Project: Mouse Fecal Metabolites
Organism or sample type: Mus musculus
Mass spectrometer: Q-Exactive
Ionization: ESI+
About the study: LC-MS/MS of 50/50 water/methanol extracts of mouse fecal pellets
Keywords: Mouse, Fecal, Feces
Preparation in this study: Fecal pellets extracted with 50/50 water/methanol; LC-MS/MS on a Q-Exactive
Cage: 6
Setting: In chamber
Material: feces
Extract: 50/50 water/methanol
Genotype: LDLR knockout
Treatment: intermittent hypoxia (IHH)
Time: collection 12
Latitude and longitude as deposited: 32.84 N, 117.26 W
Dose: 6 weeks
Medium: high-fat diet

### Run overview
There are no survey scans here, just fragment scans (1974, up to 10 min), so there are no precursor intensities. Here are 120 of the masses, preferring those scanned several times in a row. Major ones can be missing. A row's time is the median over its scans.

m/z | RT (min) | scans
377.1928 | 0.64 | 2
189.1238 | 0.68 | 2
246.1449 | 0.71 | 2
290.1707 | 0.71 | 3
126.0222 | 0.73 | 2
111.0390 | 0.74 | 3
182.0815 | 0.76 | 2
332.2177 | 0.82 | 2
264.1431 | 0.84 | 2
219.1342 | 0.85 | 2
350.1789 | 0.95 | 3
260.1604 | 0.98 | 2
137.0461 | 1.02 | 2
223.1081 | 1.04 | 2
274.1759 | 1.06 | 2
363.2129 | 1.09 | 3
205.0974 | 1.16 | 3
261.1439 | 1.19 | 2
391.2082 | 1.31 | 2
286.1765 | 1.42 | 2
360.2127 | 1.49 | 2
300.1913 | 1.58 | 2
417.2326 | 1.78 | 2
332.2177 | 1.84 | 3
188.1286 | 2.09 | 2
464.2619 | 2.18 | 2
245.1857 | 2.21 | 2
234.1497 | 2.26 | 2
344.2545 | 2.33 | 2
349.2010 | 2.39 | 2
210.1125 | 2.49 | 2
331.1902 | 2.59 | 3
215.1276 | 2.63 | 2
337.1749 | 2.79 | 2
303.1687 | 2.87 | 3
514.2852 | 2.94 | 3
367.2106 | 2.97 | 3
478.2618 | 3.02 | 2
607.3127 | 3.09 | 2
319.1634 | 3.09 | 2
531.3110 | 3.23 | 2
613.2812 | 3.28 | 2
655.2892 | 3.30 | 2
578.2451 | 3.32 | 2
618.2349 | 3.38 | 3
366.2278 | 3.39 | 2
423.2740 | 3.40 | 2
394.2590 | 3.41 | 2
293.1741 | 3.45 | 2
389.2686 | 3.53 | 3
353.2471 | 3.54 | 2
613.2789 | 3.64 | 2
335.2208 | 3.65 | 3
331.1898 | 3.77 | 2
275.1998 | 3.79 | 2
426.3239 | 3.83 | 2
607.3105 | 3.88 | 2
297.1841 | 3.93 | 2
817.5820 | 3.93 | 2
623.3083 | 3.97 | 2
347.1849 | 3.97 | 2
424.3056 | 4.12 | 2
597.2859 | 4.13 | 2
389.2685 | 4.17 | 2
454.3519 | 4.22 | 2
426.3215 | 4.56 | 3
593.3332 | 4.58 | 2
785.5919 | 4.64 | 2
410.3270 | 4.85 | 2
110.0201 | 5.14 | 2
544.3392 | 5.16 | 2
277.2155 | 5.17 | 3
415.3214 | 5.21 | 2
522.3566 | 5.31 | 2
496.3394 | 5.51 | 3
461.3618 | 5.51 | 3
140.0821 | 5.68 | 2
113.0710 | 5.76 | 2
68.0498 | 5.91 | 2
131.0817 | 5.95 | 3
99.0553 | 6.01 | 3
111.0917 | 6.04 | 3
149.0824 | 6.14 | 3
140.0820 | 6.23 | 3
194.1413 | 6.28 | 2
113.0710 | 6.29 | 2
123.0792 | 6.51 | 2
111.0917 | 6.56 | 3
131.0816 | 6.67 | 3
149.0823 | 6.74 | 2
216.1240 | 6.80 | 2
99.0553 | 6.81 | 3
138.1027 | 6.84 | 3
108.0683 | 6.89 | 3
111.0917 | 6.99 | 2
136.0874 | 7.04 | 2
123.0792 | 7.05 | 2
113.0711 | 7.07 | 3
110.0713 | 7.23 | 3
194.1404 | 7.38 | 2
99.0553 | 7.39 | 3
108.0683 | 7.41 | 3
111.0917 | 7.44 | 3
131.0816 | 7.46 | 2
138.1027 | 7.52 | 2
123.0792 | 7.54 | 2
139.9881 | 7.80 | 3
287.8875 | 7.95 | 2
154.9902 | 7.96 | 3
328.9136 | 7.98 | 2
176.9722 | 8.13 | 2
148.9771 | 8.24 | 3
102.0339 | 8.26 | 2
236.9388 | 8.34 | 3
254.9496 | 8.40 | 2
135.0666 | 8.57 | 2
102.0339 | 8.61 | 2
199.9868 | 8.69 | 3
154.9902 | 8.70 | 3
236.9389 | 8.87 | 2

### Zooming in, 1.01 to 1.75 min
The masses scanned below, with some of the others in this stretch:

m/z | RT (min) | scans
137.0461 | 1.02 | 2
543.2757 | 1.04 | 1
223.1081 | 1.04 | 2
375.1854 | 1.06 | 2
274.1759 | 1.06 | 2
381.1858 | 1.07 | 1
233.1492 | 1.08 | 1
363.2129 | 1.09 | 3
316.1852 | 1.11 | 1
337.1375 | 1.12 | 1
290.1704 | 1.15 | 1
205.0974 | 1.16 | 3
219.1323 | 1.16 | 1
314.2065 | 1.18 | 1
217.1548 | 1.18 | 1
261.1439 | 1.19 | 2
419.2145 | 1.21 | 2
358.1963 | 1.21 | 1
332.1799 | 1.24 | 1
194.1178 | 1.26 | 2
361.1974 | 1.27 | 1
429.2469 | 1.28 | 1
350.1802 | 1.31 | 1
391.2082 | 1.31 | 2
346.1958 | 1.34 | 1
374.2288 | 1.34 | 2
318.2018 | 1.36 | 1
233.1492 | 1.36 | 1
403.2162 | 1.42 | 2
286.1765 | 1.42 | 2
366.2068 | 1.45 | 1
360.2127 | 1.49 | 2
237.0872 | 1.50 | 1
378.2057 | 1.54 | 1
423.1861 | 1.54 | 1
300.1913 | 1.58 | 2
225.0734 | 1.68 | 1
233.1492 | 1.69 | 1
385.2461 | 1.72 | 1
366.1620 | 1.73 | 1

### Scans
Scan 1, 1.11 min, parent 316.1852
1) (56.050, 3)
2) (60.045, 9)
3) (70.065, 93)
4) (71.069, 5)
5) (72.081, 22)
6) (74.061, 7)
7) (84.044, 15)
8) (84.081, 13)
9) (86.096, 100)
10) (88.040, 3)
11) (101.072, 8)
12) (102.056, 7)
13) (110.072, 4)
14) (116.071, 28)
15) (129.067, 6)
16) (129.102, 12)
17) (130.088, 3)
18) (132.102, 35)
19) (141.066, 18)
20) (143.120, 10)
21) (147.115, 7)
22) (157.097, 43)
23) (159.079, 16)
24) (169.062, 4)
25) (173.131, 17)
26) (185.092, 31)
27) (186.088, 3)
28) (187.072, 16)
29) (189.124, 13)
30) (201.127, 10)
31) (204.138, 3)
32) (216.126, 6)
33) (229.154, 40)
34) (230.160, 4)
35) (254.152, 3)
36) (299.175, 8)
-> C14H26N3O5+; most likely C14H25N3O5 as [M+H]+. No structure assigned. Confidence 1.00.
Peaks: 60.045 C2H6NO+ | 70.065 C4H8N+ | 72.081 C4H10N+ | 74.061 C3H8NO+ | 84.044 C4H6NO+ | 84.081 C5H10N+ | 86.096 C5H12N+ | 101.072 C4H9N2O+ | 102.056 C4H8NO2+ | 116.071 C5H10NO2+ | 129.102 C6H13N2O+ (loss of C8H13NO4) | 132.102 C6H14NO2+ (loss of C8H12N2O3) | 141.066 C6H9N2O2+ (loss of C8H17NO3) | 157.097 C7H13N2O2+ (loss of C7H13NO3) | 159.079 C9H9N3+• | 185.092 C8H13N2O3+ (loss of C6H13NO2) | 187.072 C7H11N2O4+ (loss of C7H15NO) | 189.124 C8H17N2O3+ (loss of C6H9NO2) | 229.154 C11H21N2O3+ (loss of C3H5NO2)
Chance of each structure for C14H25N3O5 [M+H]+: 12% Ser-Pro-Leu, CC(C)CC(NC(=O)C1CCCN1C(=O)C(N)CO)C(=O)O | 6% Ser-Pro-Ile, CCC(C)C(NC(=O)C1CCCN1C(=O)C(N)CO)C(=O)O | 82% none of these

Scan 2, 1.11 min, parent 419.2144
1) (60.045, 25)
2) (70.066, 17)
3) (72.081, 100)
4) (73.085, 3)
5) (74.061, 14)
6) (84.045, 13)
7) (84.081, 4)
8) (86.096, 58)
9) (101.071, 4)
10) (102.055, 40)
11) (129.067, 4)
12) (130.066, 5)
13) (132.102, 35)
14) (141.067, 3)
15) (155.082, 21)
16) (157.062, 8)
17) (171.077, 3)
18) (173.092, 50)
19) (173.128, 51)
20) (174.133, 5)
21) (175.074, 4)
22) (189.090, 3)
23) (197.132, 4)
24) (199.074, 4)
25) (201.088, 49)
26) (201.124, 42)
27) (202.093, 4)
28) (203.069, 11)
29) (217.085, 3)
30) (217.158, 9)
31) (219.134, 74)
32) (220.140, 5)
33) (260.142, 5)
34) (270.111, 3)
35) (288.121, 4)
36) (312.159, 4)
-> C17H31N4O8+; most likely C17H30N4O8 as [M+H]+. No structure assigned. Confidence 0.96.
Peaks: 60.045 C2H6NO+ | 70.066 C4H8N+ | 72.081 C4H10N+ | 74.061 C3H8NO+ | 84.045 C4H6NO+ | 86.096 C5H12N+ | 101.071 C4H9N2O+ | 102.055 C4H8NO2+ | 129.067 C5H9N2O2+ | 130.066 C9H8N+ | 132.102 C6H14NO2+ | 155.082 C7H11N2O2+ | 173.092 C7H13N2O3+ | 173.128 C8H17N2O2+ | 201.088 C8H13N2O4+ | 201.124 C9H17N2O3+ | 203.069 C10H9N3O2+• | 217.158 C15H21O+ | 219.134 C9H19N2O4+

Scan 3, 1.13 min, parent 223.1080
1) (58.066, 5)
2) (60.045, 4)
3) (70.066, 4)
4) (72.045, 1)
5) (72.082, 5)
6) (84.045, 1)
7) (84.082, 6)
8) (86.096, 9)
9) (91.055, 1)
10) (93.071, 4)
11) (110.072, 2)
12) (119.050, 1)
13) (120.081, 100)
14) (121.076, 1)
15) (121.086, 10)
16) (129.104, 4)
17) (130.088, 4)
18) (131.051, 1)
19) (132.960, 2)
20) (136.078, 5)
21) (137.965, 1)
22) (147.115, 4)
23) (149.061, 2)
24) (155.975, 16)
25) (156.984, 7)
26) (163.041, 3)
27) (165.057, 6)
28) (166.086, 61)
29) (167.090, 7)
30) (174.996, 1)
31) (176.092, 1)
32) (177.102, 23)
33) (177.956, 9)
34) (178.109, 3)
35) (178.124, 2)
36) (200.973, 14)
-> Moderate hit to Glycyl-L-phenylalanine, NCC(=O)NC(Cc1ccccc1)C(=O)O; C11H14N2O3 as [M+H]+. The formula is firmer than the structure.
Peaks: 58.066 C3H8N+ (loss of C8H7NO3) | 70.066 C4H8N+ (loss of C7H7NO3) | 72.082 C4H10N+ (loss of C7H5NO3) | 84.082 C5H10N+ (loss of C6H5NO3) | 86.096 C5H12N+ (loss of C6H3NO3) | 91.055 C7H7+ (loss of C4H8N2O3) | 93.071 C7H9+ (loss of C4H6N2O3) | 119.050 C8H7O+ (loss of C3H8N2O2) | 120.081 C8H10N+ (loss of C3H5NO3) | 149.061 C9H9O2+ (loss of C2H6N2O) | 166.086 C9H12NO2+ (loss of C2H3NO) | 177.102 C10H13N2O+ (loss of CH2O2)

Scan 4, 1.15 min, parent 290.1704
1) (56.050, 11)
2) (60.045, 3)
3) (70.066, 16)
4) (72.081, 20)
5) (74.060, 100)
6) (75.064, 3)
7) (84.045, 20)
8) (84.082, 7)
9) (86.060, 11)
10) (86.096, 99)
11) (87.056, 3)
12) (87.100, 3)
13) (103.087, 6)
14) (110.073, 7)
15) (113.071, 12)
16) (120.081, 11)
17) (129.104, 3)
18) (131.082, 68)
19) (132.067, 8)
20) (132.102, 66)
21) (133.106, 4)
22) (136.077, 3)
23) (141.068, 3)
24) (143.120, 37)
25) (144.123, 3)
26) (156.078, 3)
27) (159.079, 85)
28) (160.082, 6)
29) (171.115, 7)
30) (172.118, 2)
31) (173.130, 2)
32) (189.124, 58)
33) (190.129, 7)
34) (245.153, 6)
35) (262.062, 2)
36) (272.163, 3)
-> C12H24N3O5+; most likely C12H23N3O5 as [M+H]+. No structure assigned. Confidence 1.00.
Peaks: 56.050 C3H6N+ | 70.066 C4H8N+ | 72.081 C4H10N+ | 74.060 C3H8NO+ | 84.045 C4H6NO+ | 84.082 C5H10N+ | 86.060 C4H8NO+ | 86.096 C5H12N+ | 103.087 C4H11N2O+ (loss of C8H13NO4) | 113.071 C5H9N2O+ (loss of C7H15NO4) | 120.081 C8H10N+ | 131.082 C5H11N2O2+ (loss of C7H13NO3) | 132.102 C6H14NO2+ (loss of C6H10N2O3) | 159.079 C9H9N3+• | 189.124 C8H17N2O3+ (loss of C4H7NO2)
Chance of each structure for C12H23N3O5 [M+H]+: 29% Thr-Gly-Leu, CC(C)CC(NC(=O)CNC(=O)C(N)C(C)O)C(=O)O | 13% Thr-Gly-Ile, CCC(C)C(NC(=O)CNC(=O)C(N)C(C)O)C(=O)O | 58% none of these

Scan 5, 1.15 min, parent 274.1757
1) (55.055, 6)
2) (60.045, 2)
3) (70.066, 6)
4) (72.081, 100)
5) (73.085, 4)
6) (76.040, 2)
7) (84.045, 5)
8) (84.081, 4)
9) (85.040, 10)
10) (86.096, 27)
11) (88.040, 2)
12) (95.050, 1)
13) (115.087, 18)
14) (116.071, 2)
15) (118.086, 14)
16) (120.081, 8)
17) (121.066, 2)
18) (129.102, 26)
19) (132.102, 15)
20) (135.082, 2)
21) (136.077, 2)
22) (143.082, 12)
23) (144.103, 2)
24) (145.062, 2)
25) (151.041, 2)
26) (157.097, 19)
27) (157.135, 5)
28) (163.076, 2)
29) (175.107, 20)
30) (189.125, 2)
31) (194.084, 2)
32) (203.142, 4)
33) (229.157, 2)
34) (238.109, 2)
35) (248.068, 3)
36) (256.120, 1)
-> C12H24N3O4+; most likely C12H23N3O4 as [M+H]+. No structure assigned. Confidence 0.98.
Peaks: 55.055 C4H7+ | 70.066 C4H8N+ | 72.081 C4H10N+ | 84.045 C4H6NO+ (loss of C8H18N2O3) | 85.040 C3H5N2O+ (loss of C9H19NO3) | 86.096 C5H12N+ (loss of C7H12N2O4) | 115.087 C5H11N2O+ (loss of C7H13NO3) | 118.086 C5H12NO2+ (loss of C7H12N2O2) | 120.081 C8H10N+ | 129.102 C6H13N2O+ (loss of C6H11NO3) | 132.102 C6H14NO2+ (loss of C6H10N2O2) | 143.082 C6H11N2O2+ (loss of C6H13NO2) | 157.097 C7H13N2O2+ (loss of C5H11NO2) | 175.107 C7H15N2O3+ (loss of C5H9NO)
Chance of each structure for C12H23N3O4 [M+H]+: 39% Val-Gly-Val, CC(C)C(N)C(=O)NCC(=O)NC(C(=O)O)C(C)C | 4% Gly-Val-Val, CC(C)C(NC(=O)C(NC(=O)CN)C(C)C)C(=O)O | 57% none of these

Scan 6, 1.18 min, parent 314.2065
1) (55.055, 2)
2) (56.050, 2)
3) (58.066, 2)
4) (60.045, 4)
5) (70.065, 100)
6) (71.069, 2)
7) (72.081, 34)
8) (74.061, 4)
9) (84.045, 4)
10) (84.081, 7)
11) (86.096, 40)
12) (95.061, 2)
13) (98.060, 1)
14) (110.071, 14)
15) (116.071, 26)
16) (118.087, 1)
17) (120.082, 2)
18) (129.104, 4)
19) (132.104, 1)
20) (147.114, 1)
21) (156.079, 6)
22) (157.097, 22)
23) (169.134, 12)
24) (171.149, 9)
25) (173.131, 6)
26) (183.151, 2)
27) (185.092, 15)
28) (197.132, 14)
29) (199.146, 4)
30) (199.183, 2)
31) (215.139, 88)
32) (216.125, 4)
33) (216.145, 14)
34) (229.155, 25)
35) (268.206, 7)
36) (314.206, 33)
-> C15H28N3O4+; most likely C15H27N3O4 as [M+H]+. No structure assigned. Confidence 0.96.
Peaks: 60.045 C2H6NO+ | 70.065 C4H8N+ | 72.081 C4H10N+ | 74.061 C3H8NO+ | 84.045 C4H6NO+ | 84.081 C5H10N+ | 86.096 C5H12N+ | 110.071 C5H8N3+ | 116.071 C5H10NO2+ (loss of C10H18N2O2) | 157.097 C7H13N2O2+ (loss of C8H15NO2) | 169.134 C9H17N2O+ (loss of C6H11NO3) | 171.149 C9H19N2O+ (loss of C6H9NO3) | 185.092 C8H13N2O3+ (loss of C7H15NO) | 215.139 C10H19N2O3+ (loss of C5H9NO) | 229.155 C11H21N2O3+ (loss of C4H7NO) | 314.206 precursor

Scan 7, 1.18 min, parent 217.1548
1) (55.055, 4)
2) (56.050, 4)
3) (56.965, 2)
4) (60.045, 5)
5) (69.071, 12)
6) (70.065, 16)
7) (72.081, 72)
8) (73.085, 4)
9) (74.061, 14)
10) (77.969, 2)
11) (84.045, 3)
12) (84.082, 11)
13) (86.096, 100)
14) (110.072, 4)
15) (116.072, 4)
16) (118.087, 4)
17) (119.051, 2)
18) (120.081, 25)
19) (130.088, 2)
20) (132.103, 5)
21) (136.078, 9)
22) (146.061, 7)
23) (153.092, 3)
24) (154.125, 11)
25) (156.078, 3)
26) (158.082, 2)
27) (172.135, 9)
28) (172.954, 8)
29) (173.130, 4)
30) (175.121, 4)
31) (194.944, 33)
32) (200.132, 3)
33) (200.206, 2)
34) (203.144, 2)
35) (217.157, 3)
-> C10H21N2O3+; most likely C10H20N2O3 as [M+H]+. No structure assigned. Confidence 0.98. Class: Carboxylic acids and derivatives.
Peaks: 55.055 C4H7+ (loss of C6H14N2O3) | 56.050 C3H6N+ (loss of C7H15NO3) | 60.045 C2H6NO+ (loss of C8H15NO2) | 69.071 C5H9+ (loss of C5H12N2O3) | 70.065 C4H8N+ (loss of C6H13NO3) | 72.081 C4H10N+ (loss of C6H11NO3) | 74.061 C3H8NO+ (loss of C7H13NO2) | 84.082 C5H10N+ (loss of C5H11NO3) | 86.096 C5H12N+ (loss of C5H9NO3) | 116.072 C5H10NO2+ (loss of C5H11NO) | 118.087 C5H12NO2+ (loss of C5H9NO) | 120.081 C8H10N+ | 132.103 C6H14NO2+ (loss of C4H7NO) | 217.157 precursor

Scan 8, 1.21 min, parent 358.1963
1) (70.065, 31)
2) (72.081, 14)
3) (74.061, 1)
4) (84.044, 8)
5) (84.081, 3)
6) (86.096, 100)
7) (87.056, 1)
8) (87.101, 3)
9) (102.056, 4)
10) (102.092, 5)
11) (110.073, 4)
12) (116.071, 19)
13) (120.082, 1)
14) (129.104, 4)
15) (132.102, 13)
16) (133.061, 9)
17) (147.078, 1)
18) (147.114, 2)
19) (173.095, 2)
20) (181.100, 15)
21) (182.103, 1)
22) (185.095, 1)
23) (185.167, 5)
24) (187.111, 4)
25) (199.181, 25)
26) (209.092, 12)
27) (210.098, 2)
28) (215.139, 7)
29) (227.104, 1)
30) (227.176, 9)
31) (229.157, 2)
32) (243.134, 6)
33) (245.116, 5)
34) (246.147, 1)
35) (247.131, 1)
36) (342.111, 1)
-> C16H28N3O6+; most likely C16H27N3O6 as [M+H]+. No structure assigned. Confidence 0.99.
Peaks: 70.065 C4H8N+ | 72.081 C4H10N+ | 84.044 C4H6NO+ | 86.096 C5H12N+ | 102.092 C5H12NO+ | 116.071 C5H10NO2+ | 132.102 C6H14NO2+ | 133.061 C4H9N2O3+ | 199.181 C11H23N2O+ (loss of C5H5NO5) | 209.092 C10H13N2O3+ (loss of C6H15NO3) | 215.139 C10H19N2O3+ (loss of C6H9NO3) | 227.176 C12H23N2O2+ (loss of C4H5NO4) | 243.134 C11H19N2O4+ (loss of C5H9NO2)
Chance of each structure for C16H27N3O6 [M+H]+: 12% Pro-Glu-Ile, CCC(C)C(NC(=O)C(CCC(=O)O)NC(=O)C1CCCN1)C(=O)O | 3% Glu-Ile-Pro, CCC(C)C(NC(=O)C(N)CCC(=O)O)C(=O)N1CCCC1C(=O)O | 85% none of these

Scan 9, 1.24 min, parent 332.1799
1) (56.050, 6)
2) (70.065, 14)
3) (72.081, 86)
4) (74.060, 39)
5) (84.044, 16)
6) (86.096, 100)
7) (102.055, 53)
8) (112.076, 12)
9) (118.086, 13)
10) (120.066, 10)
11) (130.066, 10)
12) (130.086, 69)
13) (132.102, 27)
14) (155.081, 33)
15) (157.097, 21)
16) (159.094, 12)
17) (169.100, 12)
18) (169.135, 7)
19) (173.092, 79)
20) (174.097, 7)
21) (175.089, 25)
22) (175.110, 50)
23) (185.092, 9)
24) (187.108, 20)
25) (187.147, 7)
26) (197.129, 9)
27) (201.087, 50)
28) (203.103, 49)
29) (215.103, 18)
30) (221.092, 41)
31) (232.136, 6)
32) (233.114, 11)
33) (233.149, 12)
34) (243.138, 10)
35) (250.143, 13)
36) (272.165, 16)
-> Ion formula C14H26N3O6+; adduct and structure open. Confidence 1.00.
Peaks: 56.050 C3H6N+ | 70.065 C4H8N+ | 72.081 C4H10N+ | 74.060 C3H8NO+ | 84.044 C4H6NO+ | 86.096 C5H12N+ | 102.055 C4H8NO2+ | 112.076 C6H10NO+ | 118.086 C5H12NO2+ | 120.066 C4H10NO3+ | 130.066 C9H8N+ | 130.086 C6H12NO2+ | 132.102 C6H14NO2+ | 155.081 C7H11N2O2+ (loss of C7H15NO4) | 157.097 C7H13N2O2+ (loss of C7H13NO4) | 173.092 C7H13N2O3+ (loss of C7H13NO3) | 175.110 C10H13N3+• | 185.092 C8H13N2O3+ (loss of C6H13NO3) | 187.108 C8H15N2O3+ (loss of C6H11NO3) | 197.129 C10H17N2O2+ (loss of C4H9NO4) | 201.087 C8H13N2O4+ (loss of C6H13NO2) | 203.103 C8H15N2O4+ (loss of C6H11NO2) | 215.103 C9H15N2O4+ (loss of C5H11NO2) | 221.092 C11H13N2O3+ | 233.114 C9H17N2O5+ (loss of C5H9NO) | 233.149 C10H21N2O4+ (loss of C4H5NO2) | 243.138 C14H17N3O+•

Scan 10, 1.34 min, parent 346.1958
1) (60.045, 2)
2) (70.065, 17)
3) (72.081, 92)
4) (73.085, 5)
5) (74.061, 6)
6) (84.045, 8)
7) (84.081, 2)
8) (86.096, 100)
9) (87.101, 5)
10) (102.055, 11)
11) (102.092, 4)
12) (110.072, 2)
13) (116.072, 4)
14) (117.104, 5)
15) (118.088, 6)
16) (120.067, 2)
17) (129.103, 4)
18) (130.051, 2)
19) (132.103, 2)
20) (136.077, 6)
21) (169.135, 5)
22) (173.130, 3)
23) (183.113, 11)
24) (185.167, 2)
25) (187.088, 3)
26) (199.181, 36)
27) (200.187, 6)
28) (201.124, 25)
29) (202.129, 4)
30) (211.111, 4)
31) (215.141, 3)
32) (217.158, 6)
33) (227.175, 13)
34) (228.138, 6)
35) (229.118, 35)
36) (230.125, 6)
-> C15H28N3O6+; most likely C15H27N3O6 as [M+H]+. No structure assigned. Confidence 0.99.
Peaks: 70.065 C4H8N+ | 72.081 C4H10N+ | 74.061 C3H8NO+ | 84.045 C4H6NO+ | 86.096 C5H12N+ | 102.055 C4H8NO2+ | 102.092 C5H12NO+ | 116.072 C5H10NO2+ | 183.113 C9H15N2O2+ (loss of C6H13NO4) | 199.181 C11H23N2O+ (loss of C4H5NO5) | 201.124 C9H17N2O3+ (loss of C6H11NO3) | 227.175 C12H23N2O2+ (loss of C3H5NO4) | 229.118 C10H17N2O4+ (loss of C5H11NO2)

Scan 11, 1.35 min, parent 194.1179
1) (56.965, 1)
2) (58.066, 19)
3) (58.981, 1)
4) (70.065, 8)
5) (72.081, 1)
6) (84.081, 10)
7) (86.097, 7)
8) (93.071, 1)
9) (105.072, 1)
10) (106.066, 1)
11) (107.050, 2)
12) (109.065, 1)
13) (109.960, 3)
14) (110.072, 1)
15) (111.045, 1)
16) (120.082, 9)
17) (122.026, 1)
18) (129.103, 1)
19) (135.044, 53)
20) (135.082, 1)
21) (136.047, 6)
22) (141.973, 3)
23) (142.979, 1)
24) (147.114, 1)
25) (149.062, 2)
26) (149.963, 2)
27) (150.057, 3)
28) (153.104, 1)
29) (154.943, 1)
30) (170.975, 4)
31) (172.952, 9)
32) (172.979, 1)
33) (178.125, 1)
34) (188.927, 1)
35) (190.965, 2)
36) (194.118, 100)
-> Ion formula C11H16NO2+; adduct and structure open. Confidence 0.99.
Peaks: 58.066 C3H8N+ (loss of C8H8O2) | 70.065 C4H8N+ (loss of C7H8O2) | 84.081 C5H10N+ (loss of C6H6O2) | 86.097 C5H12N+ (loss of C6H4O2) | 107.050 C7H7O+ (loss of C4H9NO) | 135.044 C8H7O2+ (loss of C3H9N) | 194.118 precursor

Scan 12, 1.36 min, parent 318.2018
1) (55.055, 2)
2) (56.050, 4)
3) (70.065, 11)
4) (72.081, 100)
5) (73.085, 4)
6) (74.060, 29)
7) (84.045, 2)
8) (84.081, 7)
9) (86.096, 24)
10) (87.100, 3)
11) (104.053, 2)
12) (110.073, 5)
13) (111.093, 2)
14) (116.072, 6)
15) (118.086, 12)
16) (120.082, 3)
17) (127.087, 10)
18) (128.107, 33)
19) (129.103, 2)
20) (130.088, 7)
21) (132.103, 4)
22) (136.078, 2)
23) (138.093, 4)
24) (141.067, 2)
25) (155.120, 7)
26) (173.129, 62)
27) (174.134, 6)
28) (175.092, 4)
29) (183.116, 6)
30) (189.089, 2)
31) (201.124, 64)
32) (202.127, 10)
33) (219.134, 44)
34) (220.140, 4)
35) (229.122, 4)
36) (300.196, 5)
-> C14H28N3O5+; most likely C14H27N3O5 as [M+H]+. No structure assigned. Confidence 1.00.
Peaks: 56.050 C3H6N+ | 70.065 C4H8N+ | 72.081 C4H10N+ | 74.060 C3H8NO+ | 84.081 C5H10N+ | 86.096 C5H12N+ | 118.086 C5H12NO2+ | 127.087 C6H11N2O+ (loss of C8H17NO4) | 128.107 C7H14NO+ (loss of C7H14N2O4) | 173.129 C8H17N2O2+ (loss of C6H11NO3) | 201.124 C9H17N2O3+ (loss of C5H11NO2) | 219.134 C9H19N2O4+ (loss of C5H9NO)
Chance of each structure for C14H27N3O5 [M+H]+: 49% Val-Thr-Val, CC(C)C(N)C(=O)NC(C(=O)NC(C(=O)O)C(C)C)C(C)O | 51% none of these

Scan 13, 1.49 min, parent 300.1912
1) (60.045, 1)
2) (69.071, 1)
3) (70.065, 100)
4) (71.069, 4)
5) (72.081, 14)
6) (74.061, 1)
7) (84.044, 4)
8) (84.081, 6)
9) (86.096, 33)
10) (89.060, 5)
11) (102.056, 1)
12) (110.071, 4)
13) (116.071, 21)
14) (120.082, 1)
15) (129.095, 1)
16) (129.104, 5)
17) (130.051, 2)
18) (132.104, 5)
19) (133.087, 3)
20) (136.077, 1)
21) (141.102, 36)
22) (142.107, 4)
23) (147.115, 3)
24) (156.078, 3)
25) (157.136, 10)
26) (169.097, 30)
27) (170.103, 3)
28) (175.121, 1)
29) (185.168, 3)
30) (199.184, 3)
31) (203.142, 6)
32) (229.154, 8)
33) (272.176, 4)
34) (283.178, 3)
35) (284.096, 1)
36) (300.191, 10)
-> C14H26N3O4+; most likely C14H25N3O4 as [M+H]+. No structure assigned. Confidence 0.97. Class: Carboxylic acids and derivatives.
Peaks: 70.065 C4H8N+ | 72.081 C4H10N+ | 84.044 C4H6NO+ | 84.081 C5H10N+ | 86.096 C5H12N+ | 110.071 C5H8N3+ (loss of C9H18O4) | 116.071 C5H10NO2+ (loss of C9H16N2O2) | 141.102 C7H13N2O+ (loss of C7H13NO3) | 169.097 C8H13N2O2+ (loss of C6H13NO2) | 229.154 C11H21N2O3+ (loss of C3H5NO) | 300.191 precursor
Chance of each structure for C14H25N3O4 [M+H]+: 21% Ala-Ile-Pro, CCC(C)C(NC(=O)C(C)N)C(=O)N1CCCC1C(=O)O | 7% Ala-Leu-Pro, CC(C)CC(NC(=O)C(C)N)C(=O)N1CCCC1C(=O)O | 72% none of these

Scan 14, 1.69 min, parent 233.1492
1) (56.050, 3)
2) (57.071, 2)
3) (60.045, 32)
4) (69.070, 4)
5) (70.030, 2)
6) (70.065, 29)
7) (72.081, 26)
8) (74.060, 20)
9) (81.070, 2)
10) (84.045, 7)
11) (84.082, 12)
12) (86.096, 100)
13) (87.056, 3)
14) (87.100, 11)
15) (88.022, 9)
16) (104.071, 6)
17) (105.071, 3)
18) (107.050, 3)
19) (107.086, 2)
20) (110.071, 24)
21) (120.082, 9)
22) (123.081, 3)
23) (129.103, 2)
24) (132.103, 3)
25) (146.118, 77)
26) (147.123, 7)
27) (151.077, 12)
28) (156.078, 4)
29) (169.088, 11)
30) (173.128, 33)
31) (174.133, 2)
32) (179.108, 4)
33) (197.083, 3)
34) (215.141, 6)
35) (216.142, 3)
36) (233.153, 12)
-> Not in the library, but it fragments like Ser-Ile (CCC(C)C(NC(=O)C(N)CO)C(=O)O) offset by +14.0157 = +CH2. (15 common, 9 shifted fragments) That gives C10H20N2O4 ([M+H]+). The link is tentative.
Peaks: 56.050 C3H6N+ (loss of C7H15NO4) | 60.045 C2H6NO+ (loss of C8H15NO3) | 69.070 C5H9+ (loss of C5H12N2O4) | 70.065 C4H8N+ (loss of C6H13NO4) | 72.081 C4H10N+ (loss of C6H11NO4) | 74.060 C3H8NO+ (loss of C7H13NO3) | 84.045 C4H6NO+ (loss of C6H15NO3) | 84.082 C5H10N+ (loss of C5H11NO4) | 86.096 C5H12N+ (loss of C5H9NO4) | 87.056 C3H7N2O+ (loss of C7H14O3) | 105.071 C8H9+ | 146.118 C7H16NO2+ (loss of C3H5NO2) | 173.128 C8H17N2O2+ (loss of C2H4O2)

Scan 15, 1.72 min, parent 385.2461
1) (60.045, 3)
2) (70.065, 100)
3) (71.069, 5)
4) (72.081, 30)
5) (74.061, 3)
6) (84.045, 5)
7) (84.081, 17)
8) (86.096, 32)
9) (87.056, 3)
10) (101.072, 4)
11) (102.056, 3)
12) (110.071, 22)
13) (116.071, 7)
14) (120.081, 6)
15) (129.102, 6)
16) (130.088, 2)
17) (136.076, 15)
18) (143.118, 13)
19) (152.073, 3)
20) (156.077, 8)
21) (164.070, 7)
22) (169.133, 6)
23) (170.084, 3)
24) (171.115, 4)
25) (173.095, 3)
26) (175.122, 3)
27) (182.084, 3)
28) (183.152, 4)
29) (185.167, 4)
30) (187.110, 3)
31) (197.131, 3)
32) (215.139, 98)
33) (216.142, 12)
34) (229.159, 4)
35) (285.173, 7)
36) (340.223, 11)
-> C18H33N4O5+; most likely C18H32N4O5 as [M+H]+. No structure assigned. Confidence 0.94.
Peaks: 70.065 C4H8N+ | 72.081 C4H10N+ | 84.045 C4H6NO+ | 84.081 C5H10N+ | 86.096 C5H12N+ | 110.071 C5H8N3+ | 116.071 C5H10NO2+ | 120.081 C8H10N+ | 129.102 C6H13N2O+ | 136.076 C8H10NO+ | 143.118 C7H15N2O+ | 156.077 C6H10N3O2+ | 164.070 C9H10NO2+ | 169.133 C9H17N2O+ | 215.139 C10H19N2O3+ (loss of C8H14N2O2) | 340.223 C17H30N3O4+ (loss of CH3NO)

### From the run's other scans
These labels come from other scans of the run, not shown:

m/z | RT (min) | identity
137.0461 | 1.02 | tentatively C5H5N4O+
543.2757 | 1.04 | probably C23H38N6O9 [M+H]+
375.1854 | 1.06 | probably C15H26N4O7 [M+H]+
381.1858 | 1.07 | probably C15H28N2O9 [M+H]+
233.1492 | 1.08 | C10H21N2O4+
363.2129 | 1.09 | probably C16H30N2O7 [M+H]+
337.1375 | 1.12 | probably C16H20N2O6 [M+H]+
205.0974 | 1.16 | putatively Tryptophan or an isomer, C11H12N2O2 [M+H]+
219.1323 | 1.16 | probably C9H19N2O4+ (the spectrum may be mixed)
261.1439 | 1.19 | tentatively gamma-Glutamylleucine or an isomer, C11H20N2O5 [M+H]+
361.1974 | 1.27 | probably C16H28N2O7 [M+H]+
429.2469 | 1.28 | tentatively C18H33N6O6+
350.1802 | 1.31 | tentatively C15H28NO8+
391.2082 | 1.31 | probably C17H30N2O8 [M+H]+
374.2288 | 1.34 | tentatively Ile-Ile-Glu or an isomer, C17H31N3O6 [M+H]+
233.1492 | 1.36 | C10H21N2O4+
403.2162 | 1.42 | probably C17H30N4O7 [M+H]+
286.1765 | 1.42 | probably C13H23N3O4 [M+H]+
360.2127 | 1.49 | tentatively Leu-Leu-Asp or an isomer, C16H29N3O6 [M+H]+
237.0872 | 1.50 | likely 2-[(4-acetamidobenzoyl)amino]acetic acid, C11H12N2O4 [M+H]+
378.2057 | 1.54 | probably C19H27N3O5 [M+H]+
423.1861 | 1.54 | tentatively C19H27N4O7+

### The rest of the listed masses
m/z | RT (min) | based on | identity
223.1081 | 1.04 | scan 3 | tentatively Glycyl-L-phenylalanine or an isomer, C11H14N2O3 [M+H]+
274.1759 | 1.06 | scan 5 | probably C12H23N3O4 [M+H]+
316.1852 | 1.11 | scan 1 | probably C14H25N3O5 [M+H]+
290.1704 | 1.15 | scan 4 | probably C12H23N3O5 [M+H]+
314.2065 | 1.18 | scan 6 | probably C15H27N3O4 [M+H]+
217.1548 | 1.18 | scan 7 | probably C10H20N2O3 [M+H]+
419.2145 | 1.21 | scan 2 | probably C17H30N4O8 [M+H]+
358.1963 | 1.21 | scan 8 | probably C16H27N3O6 [M+H]+
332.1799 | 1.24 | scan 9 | C14H26N3O6+
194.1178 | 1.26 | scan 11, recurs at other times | C11H16NO2+ (perhaps background, or a peak's tail)
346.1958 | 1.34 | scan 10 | probably C15H27N3O6 [M+H]+
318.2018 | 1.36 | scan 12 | probably C14H27N3O5 [M+H]+
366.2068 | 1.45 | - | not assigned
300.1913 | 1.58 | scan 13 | probably C14H25N3O4 [M+H]+
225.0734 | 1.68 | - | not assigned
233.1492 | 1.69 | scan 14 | probably C10H20N2O4 [M+H]+
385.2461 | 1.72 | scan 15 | probably C18H32N4O5 [M+H]+
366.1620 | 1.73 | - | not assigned